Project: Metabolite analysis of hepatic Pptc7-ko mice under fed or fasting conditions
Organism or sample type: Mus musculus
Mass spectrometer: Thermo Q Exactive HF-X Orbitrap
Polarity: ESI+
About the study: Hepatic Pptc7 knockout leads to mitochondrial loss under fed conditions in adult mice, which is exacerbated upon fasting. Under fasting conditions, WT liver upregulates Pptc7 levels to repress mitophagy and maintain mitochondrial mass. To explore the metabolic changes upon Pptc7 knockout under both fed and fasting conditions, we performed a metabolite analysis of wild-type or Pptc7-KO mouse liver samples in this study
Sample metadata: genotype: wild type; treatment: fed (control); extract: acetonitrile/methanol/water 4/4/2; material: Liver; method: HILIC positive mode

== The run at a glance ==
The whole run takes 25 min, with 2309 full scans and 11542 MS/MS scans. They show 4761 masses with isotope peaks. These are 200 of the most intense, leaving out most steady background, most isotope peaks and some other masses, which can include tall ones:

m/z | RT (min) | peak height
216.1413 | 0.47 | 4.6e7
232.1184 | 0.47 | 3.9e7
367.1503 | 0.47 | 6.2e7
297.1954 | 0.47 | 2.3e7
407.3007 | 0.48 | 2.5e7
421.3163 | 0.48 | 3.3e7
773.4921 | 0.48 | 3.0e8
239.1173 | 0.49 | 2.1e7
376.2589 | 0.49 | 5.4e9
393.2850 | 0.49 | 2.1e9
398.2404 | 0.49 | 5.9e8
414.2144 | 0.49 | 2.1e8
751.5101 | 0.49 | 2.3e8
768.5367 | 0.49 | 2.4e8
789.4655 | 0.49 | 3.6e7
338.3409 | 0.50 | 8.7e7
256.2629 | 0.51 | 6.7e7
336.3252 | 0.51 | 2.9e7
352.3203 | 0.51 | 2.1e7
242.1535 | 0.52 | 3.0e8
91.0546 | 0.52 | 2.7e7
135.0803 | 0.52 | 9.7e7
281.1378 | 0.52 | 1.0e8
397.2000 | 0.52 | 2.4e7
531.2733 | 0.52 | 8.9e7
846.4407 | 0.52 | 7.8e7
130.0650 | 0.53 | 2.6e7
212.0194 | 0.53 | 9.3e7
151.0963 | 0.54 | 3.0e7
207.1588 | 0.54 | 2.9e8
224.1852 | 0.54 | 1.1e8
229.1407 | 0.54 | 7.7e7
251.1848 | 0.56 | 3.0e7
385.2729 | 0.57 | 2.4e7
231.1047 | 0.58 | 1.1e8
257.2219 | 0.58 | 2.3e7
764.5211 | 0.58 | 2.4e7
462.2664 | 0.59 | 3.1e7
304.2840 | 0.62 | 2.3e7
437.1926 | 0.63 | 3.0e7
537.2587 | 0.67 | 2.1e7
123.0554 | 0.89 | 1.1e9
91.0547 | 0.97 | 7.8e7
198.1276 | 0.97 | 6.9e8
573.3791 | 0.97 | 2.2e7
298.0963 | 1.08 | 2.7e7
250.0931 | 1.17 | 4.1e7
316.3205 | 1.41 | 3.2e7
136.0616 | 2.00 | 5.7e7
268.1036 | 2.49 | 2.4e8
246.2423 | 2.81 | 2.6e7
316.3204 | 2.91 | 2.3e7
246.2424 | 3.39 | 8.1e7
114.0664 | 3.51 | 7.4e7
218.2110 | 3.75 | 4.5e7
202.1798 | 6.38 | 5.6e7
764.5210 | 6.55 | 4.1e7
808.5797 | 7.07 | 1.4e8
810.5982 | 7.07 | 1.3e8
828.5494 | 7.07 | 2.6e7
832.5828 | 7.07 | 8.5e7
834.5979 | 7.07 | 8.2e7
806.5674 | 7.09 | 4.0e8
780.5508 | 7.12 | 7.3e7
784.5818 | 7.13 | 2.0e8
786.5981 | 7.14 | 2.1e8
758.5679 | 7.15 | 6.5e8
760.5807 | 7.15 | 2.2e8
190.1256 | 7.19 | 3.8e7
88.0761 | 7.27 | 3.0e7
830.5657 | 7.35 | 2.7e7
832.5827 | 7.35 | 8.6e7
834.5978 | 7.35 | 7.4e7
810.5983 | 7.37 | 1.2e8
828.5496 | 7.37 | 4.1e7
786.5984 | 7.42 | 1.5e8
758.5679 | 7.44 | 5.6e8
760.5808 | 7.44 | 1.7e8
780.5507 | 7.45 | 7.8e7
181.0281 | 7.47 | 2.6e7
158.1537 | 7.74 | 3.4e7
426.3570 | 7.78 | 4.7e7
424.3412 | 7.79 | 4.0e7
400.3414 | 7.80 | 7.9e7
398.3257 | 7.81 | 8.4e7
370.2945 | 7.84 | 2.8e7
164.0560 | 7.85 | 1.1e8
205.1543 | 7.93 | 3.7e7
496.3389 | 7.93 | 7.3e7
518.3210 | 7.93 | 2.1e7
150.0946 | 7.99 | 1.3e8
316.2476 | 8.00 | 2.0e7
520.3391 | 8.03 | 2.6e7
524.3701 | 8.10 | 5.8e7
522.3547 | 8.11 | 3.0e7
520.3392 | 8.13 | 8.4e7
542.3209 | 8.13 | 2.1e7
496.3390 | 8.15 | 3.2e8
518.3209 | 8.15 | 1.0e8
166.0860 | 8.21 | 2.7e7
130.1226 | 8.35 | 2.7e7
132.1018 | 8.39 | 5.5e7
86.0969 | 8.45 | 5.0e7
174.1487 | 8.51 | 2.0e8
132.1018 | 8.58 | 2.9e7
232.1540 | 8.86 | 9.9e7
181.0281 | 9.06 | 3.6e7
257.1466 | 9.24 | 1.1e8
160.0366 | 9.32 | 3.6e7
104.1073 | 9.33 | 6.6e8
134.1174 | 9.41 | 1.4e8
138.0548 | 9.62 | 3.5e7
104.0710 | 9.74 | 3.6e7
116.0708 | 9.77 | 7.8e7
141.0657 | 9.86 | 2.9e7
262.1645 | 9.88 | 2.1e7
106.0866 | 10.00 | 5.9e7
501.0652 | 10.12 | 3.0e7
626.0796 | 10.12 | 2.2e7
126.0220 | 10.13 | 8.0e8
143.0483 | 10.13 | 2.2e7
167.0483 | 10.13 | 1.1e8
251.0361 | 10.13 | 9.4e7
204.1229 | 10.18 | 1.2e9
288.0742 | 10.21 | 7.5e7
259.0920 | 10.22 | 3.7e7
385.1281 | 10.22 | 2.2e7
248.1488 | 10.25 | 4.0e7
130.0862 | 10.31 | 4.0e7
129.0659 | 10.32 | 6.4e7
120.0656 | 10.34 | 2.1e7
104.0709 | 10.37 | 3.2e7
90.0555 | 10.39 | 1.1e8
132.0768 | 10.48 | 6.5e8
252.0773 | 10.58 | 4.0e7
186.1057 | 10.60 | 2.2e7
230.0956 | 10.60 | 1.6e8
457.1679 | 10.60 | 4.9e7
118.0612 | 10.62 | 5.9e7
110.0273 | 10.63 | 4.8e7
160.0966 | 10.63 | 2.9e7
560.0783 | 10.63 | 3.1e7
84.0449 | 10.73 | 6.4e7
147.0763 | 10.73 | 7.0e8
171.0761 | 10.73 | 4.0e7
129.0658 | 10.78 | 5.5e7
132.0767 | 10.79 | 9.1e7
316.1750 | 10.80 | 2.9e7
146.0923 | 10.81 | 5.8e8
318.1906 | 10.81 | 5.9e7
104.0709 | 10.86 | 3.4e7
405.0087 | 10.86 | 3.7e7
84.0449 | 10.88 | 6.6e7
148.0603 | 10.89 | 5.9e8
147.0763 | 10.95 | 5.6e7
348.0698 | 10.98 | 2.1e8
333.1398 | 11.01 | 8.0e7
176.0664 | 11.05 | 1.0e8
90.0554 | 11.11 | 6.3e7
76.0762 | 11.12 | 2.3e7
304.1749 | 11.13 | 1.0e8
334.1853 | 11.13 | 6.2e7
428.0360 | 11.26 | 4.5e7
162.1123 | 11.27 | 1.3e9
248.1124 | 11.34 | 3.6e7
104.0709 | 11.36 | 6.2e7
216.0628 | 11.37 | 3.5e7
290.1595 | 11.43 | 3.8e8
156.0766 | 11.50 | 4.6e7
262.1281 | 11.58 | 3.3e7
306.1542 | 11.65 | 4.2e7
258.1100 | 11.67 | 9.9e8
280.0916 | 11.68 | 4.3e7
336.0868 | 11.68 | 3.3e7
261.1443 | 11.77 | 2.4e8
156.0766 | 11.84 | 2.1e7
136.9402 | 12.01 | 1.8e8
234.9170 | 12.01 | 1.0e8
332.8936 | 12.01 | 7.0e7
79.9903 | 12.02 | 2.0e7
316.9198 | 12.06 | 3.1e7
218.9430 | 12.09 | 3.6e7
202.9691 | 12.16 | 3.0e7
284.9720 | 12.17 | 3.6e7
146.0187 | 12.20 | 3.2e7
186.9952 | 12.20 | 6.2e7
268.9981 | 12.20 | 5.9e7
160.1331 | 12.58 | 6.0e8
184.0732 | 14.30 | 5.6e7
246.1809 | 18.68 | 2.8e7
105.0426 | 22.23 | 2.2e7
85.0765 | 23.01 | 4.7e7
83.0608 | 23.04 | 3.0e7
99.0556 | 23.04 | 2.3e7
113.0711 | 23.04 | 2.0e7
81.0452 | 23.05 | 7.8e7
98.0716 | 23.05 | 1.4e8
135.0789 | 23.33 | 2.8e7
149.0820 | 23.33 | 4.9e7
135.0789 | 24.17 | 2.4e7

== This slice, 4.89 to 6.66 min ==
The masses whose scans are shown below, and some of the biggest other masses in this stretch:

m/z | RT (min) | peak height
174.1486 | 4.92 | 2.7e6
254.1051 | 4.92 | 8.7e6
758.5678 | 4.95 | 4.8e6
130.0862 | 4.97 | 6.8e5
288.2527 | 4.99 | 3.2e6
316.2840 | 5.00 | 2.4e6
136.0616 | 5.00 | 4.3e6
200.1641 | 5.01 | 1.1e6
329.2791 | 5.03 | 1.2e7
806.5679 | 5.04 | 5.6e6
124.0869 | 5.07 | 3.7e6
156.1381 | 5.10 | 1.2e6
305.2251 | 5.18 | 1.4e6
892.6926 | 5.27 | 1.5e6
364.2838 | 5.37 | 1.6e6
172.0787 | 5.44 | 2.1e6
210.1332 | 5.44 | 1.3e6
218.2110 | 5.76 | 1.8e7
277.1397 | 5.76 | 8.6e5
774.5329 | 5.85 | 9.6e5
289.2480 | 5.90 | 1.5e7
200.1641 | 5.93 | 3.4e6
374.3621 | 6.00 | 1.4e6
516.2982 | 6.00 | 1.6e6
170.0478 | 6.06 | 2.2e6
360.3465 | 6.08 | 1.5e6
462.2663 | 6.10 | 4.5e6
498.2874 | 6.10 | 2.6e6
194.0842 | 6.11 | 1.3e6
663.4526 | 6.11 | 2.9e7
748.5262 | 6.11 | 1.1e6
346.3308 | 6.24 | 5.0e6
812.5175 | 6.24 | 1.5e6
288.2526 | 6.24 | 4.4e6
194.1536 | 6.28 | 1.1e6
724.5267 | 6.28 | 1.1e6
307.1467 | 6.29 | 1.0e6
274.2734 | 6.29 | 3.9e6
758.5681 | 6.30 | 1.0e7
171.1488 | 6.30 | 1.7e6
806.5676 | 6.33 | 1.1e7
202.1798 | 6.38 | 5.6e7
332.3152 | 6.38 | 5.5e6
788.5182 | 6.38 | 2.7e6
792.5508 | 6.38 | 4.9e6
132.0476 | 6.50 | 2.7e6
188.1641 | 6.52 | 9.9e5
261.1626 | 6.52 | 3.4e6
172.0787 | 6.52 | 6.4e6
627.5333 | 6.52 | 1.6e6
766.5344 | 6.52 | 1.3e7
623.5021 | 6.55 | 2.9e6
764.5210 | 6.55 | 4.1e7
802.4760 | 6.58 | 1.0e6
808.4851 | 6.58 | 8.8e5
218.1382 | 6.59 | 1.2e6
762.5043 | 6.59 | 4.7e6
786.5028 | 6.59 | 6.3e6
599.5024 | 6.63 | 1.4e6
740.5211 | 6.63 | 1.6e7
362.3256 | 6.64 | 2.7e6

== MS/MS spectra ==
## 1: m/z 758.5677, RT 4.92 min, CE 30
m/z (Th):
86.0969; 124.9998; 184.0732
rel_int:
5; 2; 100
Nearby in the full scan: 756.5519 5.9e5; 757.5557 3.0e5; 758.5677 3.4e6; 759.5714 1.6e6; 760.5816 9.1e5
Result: [M+H]+ of PC 34:2, C42H80NO8P.
Peak formulas, by exact mass: 86.0969: C5H12N+; 184.0732: C5H15NO4P+

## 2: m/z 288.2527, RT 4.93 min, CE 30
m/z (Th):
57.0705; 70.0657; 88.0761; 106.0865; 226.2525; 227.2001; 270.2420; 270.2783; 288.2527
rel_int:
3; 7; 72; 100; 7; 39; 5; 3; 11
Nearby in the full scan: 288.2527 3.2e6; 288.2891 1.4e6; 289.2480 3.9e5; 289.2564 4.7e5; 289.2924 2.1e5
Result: Level 2: Lauryl diethanolamide | C16H33NO3 | [M+H]+ | N(CCO)(CCO)C(=O)CCCCCCCCCCC Chain isomers are possible.
Peak formulas, by exact mass: 70.0657: C4H8N+; 88.0761: C4H10NO+; 106.0865: C4H12NO2+; 227.2001: C14H27O2+ (loss of C2H7NO); 270.2420: C16H32NO2+ (loss of H2O); 288.2527: C16H34NO3+ precursor

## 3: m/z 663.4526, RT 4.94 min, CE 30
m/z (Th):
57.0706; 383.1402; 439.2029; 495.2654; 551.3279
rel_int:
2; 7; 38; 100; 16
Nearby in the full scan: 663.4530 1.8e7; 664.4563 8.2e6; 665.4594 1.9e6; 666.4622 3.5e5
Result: Level 2: Tris(2,4-di-tert-butylphenyl)phosphate | C42H63O4P | [M+H]+ | CC(C)(C)c1ccc(OP(=O)(Oc2ccc(C(C)(C)C)cc2C(C)(C)C)Oc2ccc(C(C)(C)C)cc2C(C)(C)C)c(C(C)(C)C)c1. Belongs to Organic acids and derivatives > Organic phosphoric acids and derivatives.
Peak formulas, by exact mass: 383.1402: C22H24O4P+; 439.2029: C26H32O4P+; 495.2654: C30H40O4P+; 551.3279: C34H48O4P+

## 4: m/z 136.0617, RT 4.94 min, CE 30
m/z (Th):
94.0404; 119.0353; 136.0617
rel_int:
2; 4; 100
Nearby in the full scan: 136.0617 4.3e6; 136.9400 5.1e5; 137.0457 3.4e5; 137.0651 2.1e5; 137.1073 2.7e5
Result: The ion is C5H6N5+. Possibly formed in the source.
Peak formulas, by exact mass: 94.0404: C4H4N3+ (loss of CH2N2); 119.0353: C5H3N4+ (loss of NH3); 136.0617: C5H6N5+ precursor

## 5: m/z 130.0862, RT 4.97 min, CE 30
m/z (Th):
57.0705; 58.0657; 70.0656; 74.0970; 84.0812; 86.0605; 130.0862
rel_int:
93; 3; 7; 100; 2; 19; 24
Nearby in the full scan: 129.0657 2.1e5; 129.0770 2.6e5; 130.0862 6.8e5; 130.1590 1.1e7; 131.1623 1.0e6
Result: C6H12NO2+; most likely C6H11NO2 as [M+H]+. No structure assigned.
Chance of each structure for C6H11NO2 [M+H]+: Pipecolic acid, O=C(O)C1CCCCN1, p=0.20; N-(2-methylpropyl)-2-oxoacetamide, CC(C)CNC(=O)C=O, p=0.04; none of these, p=0.76
Peak formulas, by exact mass: 57.0705: C4H9+ (loss of C2H3NO2); 70.0656: C4H8N+ (loss of C2H4O2); 74.0970: C4H12N+ (loss of C2O2); 86.0605: C4H8NO+ (loss of C2H4O); 130.0862: C6H12NO2+ precursor

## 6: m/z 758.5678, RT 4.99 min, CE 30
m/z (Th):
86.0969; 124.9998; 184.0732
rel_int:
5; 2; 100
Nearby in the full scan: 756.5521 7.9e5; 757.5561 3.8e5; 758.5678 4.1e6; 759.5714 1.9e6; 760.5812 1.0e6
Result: [M+H]+ of PC 34:2, C42H80NO8P.
Peak formulas, by exact mass: 86.0969: C5H12N+; 184.0732: C5H15NO4P+

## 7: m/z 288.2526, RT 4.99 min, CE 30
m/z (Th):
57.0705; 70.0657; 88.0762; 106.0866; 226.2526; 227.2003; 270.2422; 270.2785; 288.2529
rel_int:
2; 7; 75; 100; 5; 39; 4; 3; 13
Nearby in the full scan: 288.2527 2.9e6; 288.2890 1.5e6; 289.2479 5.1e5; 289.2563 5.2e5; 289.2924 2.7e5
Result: Putatively Lauryl diethanolamide (C16H33NO3, [M+H]+): N(CCO)(CCO)C(=O)CCCCCCCCCCC Branching and double-bond position are not determined by this spectrum. Belongs to Fatty Acyls.
Peak formulas, by exact mass: 70.0657: C4H8N+; 88.0762: C4H10NO+; 106.0866: C4H12NO2+; 227.2003: C14H27O2+ (loss of C2H7NO); 270.2422: C16H32NO2+ (loss of H2O); 288.2529: C16H34NO3+ precursor

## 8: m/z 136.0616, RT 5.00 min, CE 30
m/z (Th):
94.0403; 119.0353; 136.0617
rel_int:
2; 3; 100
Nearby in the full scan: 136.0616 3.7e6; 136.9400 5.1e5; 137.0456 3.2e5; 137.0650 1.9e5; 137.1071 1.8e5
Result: The ion is C5H6N5+. Possibly formed in the source.
Peak formulas, by exact mass: 94.0403: C4H4N3+ (loss of CH2N2); 119.0353: C5H3N4+ (loss of NH3); 136.0617: C5H6N5+ precursor

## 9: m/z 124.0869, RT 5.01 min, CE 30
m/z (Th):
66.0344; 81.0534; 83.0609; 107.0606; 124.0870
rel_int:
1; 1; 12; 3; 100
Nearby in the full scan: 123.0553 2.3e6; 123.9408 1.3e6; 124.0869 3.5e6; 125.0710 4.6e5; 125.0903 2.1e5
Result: The ion is C6H10N3+.
Peak formulas, by exact mass: 66.0344: C4H4N+ (loss of C2H6N2); 83.0609: C4H7N2+ (loss of C2H3N); 107.0606: C6H7N2+ (loss of NH3); 124.0870: C6H10N3+ precursor

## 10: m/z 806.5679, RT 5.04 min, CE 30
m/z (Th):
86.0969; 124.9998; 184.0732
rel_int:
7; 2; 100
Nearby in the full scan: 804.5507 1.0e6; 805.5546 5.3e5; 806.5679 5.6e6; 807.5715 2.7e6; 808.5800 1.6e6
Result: PC 38:6, C46H80NO8P, [M+H]+; phosphatidylcholine by its class-specific fragments. Sum composition; the individual chains are not resolved.
Peak formulas, by exact mass: 86.0969: C5H12N+; 184.0732: C5H15NO4P+

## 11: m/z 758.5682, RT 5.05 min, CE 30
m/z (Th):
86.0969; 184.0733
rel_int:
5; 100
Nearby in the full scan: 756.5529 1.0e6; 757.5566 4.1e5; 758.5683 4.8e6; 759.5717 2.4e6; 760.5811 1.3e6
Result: [M+H]+ of PC 34:2, C42H80NO8P.
Peak formulas, by exact mass: 86.0969: C5H12N+; 184.0733: C5H15NO4P+

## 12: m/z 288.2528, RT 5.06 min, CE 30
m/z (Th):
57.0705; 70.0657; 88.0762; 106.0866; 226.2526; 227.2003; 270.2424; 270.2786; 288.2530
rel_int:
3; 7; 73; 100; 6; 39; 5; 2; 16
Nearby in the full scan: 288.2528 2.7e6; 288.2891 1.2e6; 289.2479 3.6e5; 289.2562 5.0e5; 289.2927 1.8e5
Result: [M+H]+ of Lauryl diethanolamide (C16H33NO3); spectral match. CCCCCCCCCCCC(=O)N(CCO)CCO Branching and double-bond position are not determined by this spectrum. (Lipids and lipid-like molecules / Fatty Acyls).
Peak formulas, by exact mass: 70.0657: C4H8N+; 88.0762: C4H10NO+; 106.0866: C4H12NO2+; 227.2003: C14H27O2+ (loss of C2H7NO); 270.2424: C16H32NO2+ (loss of H2O); 288.2530: C16H34NO3+ precursor

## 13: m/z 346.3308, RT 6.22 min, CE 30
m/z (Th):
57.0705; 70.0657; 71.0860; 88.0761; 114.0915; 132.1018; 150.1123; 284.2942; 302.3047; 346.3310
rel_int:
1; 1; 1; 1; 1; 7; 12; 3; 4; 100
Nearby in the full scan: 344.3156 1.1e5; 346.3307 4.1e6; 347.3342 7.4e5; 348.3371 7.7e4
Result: The ion is C20H44NO3+. Class: Organonitrogen compounds.
Peak formulas, by exact mass: 57.0705: C4H9+; 70.0657: C4H8N+; 71.0860: C5H11+; 88.0761: C4H10NO+; 114.0915: C6H12NO+; 132.1018: C6H14NO2+; 150.1123: C6H16NO3+; 284.2942: C18H38NO+ (loss of C2H6O2); 302.3047: C18H40NO2+ (loss of C2H4O); 346.3310: C20H44NO3+ precursor

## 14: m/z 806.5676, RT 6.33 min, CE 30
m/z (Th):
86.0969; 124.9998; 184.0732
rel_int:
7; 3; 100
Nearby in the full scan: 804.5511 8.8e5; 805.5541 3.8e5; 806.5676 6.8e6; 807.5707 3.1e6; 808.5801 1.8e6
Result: [M+H]+ of PC 38:6, C46H80NO8P.
Peak formulas, by exact mass: 86.0969: C5H12N+; 184.0732: C5H15NO4P+

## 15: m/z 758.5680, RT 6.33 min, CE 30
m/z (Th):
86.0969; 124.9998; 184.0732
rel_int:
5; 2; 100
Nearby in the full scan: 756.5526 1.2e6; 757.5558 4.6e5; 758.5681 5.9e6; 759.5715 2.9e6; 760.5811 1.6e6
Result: [M+H]+ of PC 34:2, C42H80NO8P.
Peak formulas, by exact mass: 86.0969: C5H12N+; 184.0732: C5H15NO4P+

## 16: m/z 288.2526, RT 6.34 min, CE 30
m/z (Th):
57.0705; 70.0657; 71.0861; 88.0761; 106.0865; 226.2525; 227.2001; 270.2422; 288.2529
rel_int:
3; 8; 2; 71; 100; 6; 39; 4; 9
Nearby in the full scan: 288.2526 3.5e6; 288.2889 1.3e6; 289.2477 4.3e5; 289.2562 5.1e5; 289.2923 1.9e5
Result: C16H33NO3, seen as [M+H]+. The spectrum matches Lauryl diethanolamide, CCCCCCCCCCCC(=O)N(CCO)CCO (MSI level 2). Chain isomers are possible.
Peak formulas, by exact mass: 70.0657: C4H8N+; 71.0861: C5H11+; 88.0761: C4H10NO+; 106.0865: C4H12NO2+; 227.2001: C14H27O2+ (loss of C2H7NO); 270.2422: C16H32NO2+ (loss of H2O); 288.2529: C16H34NO3+ precursor

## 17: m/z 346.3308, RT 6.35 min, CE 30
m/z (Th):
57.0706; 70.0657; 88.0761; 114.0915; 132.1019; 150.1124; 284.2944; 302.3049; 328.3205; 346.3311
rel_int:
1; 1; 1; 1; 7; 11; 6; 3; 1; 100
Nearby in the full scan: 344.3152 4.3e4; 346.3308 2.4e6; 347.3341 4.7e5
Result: C20H44NO3+; most likely C20H44NO3 as [M]+. No structure assigned. Class: Organonitrogen compounds.
Chance of each structure for C20H44NO3 [M]+: tris(2-hydroxyethyl)-tetradecylazanium, CCCCCCCCCCCCCC[N+](CCO)(CCO)CCO, p=0.50; none of these, p=0.50
Peak formulas, by exact mass: 57.0706: C4H9+; 70.0657: C4H8N+; 88.0761: C4H10NO+; 114.0915: C6H12NO+; 132.1019: C6H14NO2+; 150.1124: C6H16NO3+; 284.2944: C18H38NO+ (loss of C2H6O2); 302.3049: C18H40NO2+ (loss of C2H4O); 328.3205: C20H42NO2+ (loss of H2O); 346.3311: C20H44NO3+ precursor

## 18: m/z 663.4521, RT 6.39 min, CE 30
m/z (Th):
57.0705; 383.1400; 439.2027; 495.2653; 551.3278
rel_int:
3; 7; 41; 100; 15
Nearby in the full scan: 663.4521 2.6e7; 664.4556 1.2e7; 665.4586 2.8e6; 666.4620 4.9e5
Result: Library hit: Tris(2,4-di-tert-butylphenyl)phosphate; C42H63O4P; [M+H]+; CC(C)(C)c1ccc(OP(=O)(Oc2ccc(C(C)(C)C)cc2C(C)(C)C)Oc2ccc(C(C)(C)C)cc2C(C)(C)C)c(C(C)(C)C)c1.
Peak formulas, by exact mass: 383.1400: C22H24O4P+; 439.2027: C26H32O4P+; 495.2653: C30H40O4P+; 551.3278: C34H48O4P+

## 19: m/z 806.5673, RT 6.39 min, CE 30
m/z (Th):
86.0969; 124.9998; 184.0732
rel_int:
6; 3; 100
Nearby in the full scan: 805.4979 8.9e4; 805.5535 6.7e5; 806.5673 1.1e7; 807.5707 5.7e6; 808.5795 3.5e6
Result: [M+H]+ of PC 38:6, C46H80NO8P.
Peak formulas, by exact mass: 86.0969: C5H12N+; 184.0732: C5H15NO4P+

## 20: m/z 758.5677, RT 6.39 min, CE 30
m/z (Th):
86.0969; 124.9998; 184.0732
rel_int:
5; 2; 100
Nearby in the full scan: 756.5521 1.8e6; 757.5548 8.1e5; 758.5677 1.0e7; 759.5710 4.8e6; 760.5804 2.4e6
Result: [M+H]+ of PC 34:2, C42H80NO8P.
Peak formulas, by exact mass: 86.0969: C5H12N+; 184.0732: C5H15NO4P+

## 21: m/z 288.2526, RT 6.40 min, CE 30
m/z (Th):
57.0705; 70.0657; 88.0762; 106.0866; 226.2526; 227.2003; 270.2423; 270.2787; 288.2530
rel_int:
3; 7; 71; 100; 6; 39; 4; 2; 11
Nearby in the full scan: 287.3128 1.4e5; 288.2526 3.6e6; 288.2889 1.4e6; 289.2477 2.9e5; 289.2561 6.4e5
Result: Level 2: Lauryl diethanolamide | C16H33NO3 | [M+H]+ | C(CCCC)CCCCCCC(=O)N(CCO)CCO Branching and double-bond position are not determined by this spectrum.
Peak formulas, by exact mass: 70.0657: C4H8N+; 88.0762: C4H10NO+; 106.0866: C4H12NO2+; 227.2003: C14H27O2+ (loss of C2H7NO); 270.2423: C16H32NO2+ (loss of H2O); 288.2530: C16H34NO3+ precursor

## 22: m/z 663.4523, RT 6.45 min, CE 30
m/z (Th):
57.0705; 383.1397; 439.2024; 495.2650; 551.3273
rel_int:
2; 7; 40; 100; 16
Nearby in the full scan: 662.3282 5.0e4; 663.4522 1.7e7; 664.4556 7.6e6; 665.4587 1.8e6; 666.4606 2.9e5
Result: Putatively Tris(2,4-di-tert-butylphenyl)phosphate (C42H63O4P, [M+H]+): CC(C)(C)c1ccc(OP(=O)(Oc2ccc(C(C)(C)C)cc2C(C)(C)C)Oc2ccc(C(C)(C)C)cc2C(C)(C)C)c(C(C)(C)C)c1.
Peak formulas, by exact mass: 383.1397: C22H24O4P+; 439.2024: C26H32O4P+; 495.2650: C30H40O4P+; 551.3273: C34H48O4P+

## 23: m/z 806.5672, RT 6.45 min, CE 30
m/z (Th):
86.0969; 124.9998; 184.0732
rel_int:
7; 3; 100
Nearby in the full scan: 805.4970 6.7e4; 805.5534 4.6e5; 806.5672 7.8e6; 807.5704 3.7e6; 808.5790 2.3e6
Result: [M+H]+ of PC 38:6, C46H80NO8P.
Peak formulas, by exact mass: 86.0969: C5H12N+; 184.0732: C5H15NO4P+

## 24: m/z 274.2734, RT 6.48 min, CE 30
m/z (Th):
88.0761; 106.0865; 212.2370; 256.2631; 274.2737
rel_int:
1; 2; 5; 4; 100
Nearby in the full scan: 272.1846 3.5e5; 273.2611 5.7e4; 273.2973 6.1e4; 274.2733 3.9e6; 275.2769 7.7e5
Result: C16H36NO2+; most likely C16H35NO2 as [M+H]+. No structure assigned.
Chance of each structure for C16H35NO2 [M+H]+: Lauryldiethanolamine, CCCCCCCCCCCCN(CCO)CCO, p=0.32; none of these, p=0.68
Peak formulas, by exact mass: 88.0761: C4H10NO+; 106.0865: C4H12NO2+; 212.2370: C14H30N+ (loss of C2H6O2); 256.2631: C16H34NO+ (loss of H2O); 274.2737: C16H36NO2+ precursor

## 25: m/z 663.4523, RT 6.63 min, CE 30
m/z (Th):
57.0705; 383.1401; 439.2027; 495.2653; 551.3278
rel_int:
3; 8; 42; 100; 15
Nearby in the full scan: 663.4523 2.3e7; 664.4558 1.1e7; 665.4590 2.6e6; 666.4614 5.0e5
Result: Tentatively Tris(2,4-di-tert-butylphenyl)phosphate, CC(C)(C)c1ccc(OP(=O)(Oc2ccc(C(C)(C)C)cc2C(C)(C)C)Oc2ccc(C(C)(C)C)cc2C(C)(C)C)c(C(C)(C)C)c1 (C42H63O4P, [M+H]+). Class: Organic phosphoric acids and derivatives.
Chance of each structure for C42H63O4P [M+H]+: Tris(2,4-di-tert-butylphenyl)phosphate, CC(C)(C)c1ccc(OP(=O)(Oc2ccc(C(C)(C)C)cc2C(C)(C)C)Oc2ccc(C(C)(C)C)cc2C(C)(C)C)c(C(C)(C)C)c1, p=0.51; tris(3,5-ditert-butylphenyl) phosphate, CC(C)(C)c1cc(OP(=O)(Oc2cc(C(C)(C)C)cc(C(C)(C)C)c2)Oc2cc(C(C)(C)C)cc(C(C)(C)C)c2)cc(C(C)(C)C)c1, p=0.04; none of these, p=0.45
Peak formulas, by exact mass: 383.1401: C22H24O4P+; 439.2027: C26H32O4P+; 495.2653: C30H40O4P+; 551.3278: C34H48O4P+

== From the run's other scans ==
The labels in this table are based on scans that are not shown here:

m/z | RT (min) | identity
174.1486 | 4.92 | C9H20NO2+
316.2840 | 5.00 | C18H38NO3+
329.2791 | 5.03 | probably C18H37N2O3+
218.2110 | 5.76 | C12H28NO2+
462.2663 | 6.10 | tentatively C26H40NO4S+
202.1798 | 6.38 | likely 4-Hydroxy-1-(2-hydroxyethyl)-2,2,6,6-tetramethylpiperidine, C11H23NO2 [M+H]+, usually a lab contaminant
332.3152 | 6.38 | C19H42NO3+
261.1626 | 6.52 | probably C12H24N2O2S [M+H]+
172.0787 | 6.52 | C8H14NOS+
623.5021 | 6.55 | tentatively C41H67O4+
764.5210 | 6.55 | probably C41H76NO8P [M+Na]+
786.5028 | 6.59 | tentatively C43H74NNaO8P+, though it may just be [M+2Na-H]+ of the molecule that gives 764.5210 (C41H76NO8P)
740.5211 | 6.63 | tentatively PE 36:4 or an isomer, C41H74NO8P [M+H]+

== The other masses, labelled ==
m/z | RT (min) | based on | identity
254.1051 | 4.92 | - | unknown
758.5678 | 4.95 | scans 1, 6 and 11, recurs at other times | PC 34:2, C42H80NO8P [M+H]+ (perhaps background, or a peak's tail)
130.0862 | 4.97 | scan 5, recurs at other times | probably C6H11NO2 [M+H]+ (perhaps background, or a peak's tail)
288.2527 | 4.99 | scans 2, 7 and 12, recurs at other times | putatively Lauryl diethanolamide or an isomer, C16H33NO3 [M+H]+, usually a lab contaminant (perhaps background, or a peak's tail)
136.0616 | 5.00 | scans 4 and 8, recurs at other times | C5H6N5+ (perhaps background, or a peak's tail)
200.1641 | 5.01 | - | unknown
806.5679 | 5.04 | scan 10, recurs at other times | PC 38:6, C46H80NO8P [M+H]+ (perhaps background, or a peak's tail)
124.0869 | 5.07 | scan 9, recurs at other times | C6H10N3+ (perhaps background, or a peak's tail)
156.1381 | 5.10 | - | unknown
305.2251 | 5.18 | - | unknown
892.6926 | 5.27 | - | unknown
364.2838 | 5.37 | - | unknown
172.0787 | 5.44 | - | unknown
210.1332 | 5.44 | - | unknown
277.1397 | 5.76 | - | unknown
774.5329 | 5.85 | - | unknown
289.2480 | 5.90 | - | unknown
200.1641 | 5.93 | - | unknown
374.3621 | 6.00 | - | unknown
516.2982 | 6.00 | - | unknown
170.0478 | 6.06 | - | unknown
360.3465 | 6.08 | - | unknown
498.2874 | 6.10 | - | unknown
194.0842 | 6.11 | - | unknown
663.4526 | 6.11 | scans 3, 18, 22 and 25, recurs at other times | putatively Tris(2,4-di-tert-butylphenyl)phosphate, C42H63O4P [M+H]+, usually a lab contaminant (perhaps background, or a peak's tail)
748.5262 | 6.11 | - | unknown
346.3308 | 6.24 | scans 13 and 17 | probably C20H44NO3 [M]+
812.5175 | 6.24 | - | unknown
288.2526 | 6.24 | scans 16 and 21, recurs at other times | putatively Lauryl diethanolamide or an isomer, C16H33NO3 [M+H]+, usually a lab contaminant (perhaps background, or a peak's tail)
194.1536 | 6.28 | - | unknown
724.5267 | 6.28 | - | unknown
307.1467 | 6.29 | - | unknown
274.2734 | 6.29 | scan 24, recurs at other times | probably C16H35NO2 [M+H]+ (perhaps background, or a peak's tail)
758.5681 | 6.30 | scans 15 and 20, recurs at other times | PC 34:2, C42H80NO8P [M+H]+ (perhaps background, or a peak's tail)
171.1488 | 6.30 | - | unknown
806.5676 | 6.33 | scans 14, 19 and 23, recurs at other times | PC 38:6, C46H80NO8P [M+H]+ (perhaps background, or a peak's tail)
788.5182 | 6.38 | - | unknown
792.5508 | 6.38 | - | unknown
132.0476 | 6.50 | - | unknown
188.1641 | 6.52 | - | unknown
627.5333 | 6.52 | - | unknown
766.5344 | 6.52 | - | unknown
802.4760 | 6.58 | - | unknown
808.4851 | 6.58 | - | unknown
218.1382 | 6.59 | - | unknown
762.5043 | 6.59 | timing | probably [M+Na]+ of the molecule that gives 740.5211 (tentatively PE 36:4 or an isomer)
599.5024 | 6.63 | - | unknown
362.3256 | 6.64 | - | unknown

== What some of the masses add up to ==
- At 6.63 min, 2 masses probably come from one molecule, tentatively PE 36:4 or an isomer (C41H74NO8P): 740.5211 [M+H]+ and 762.5043 [M+Na]+.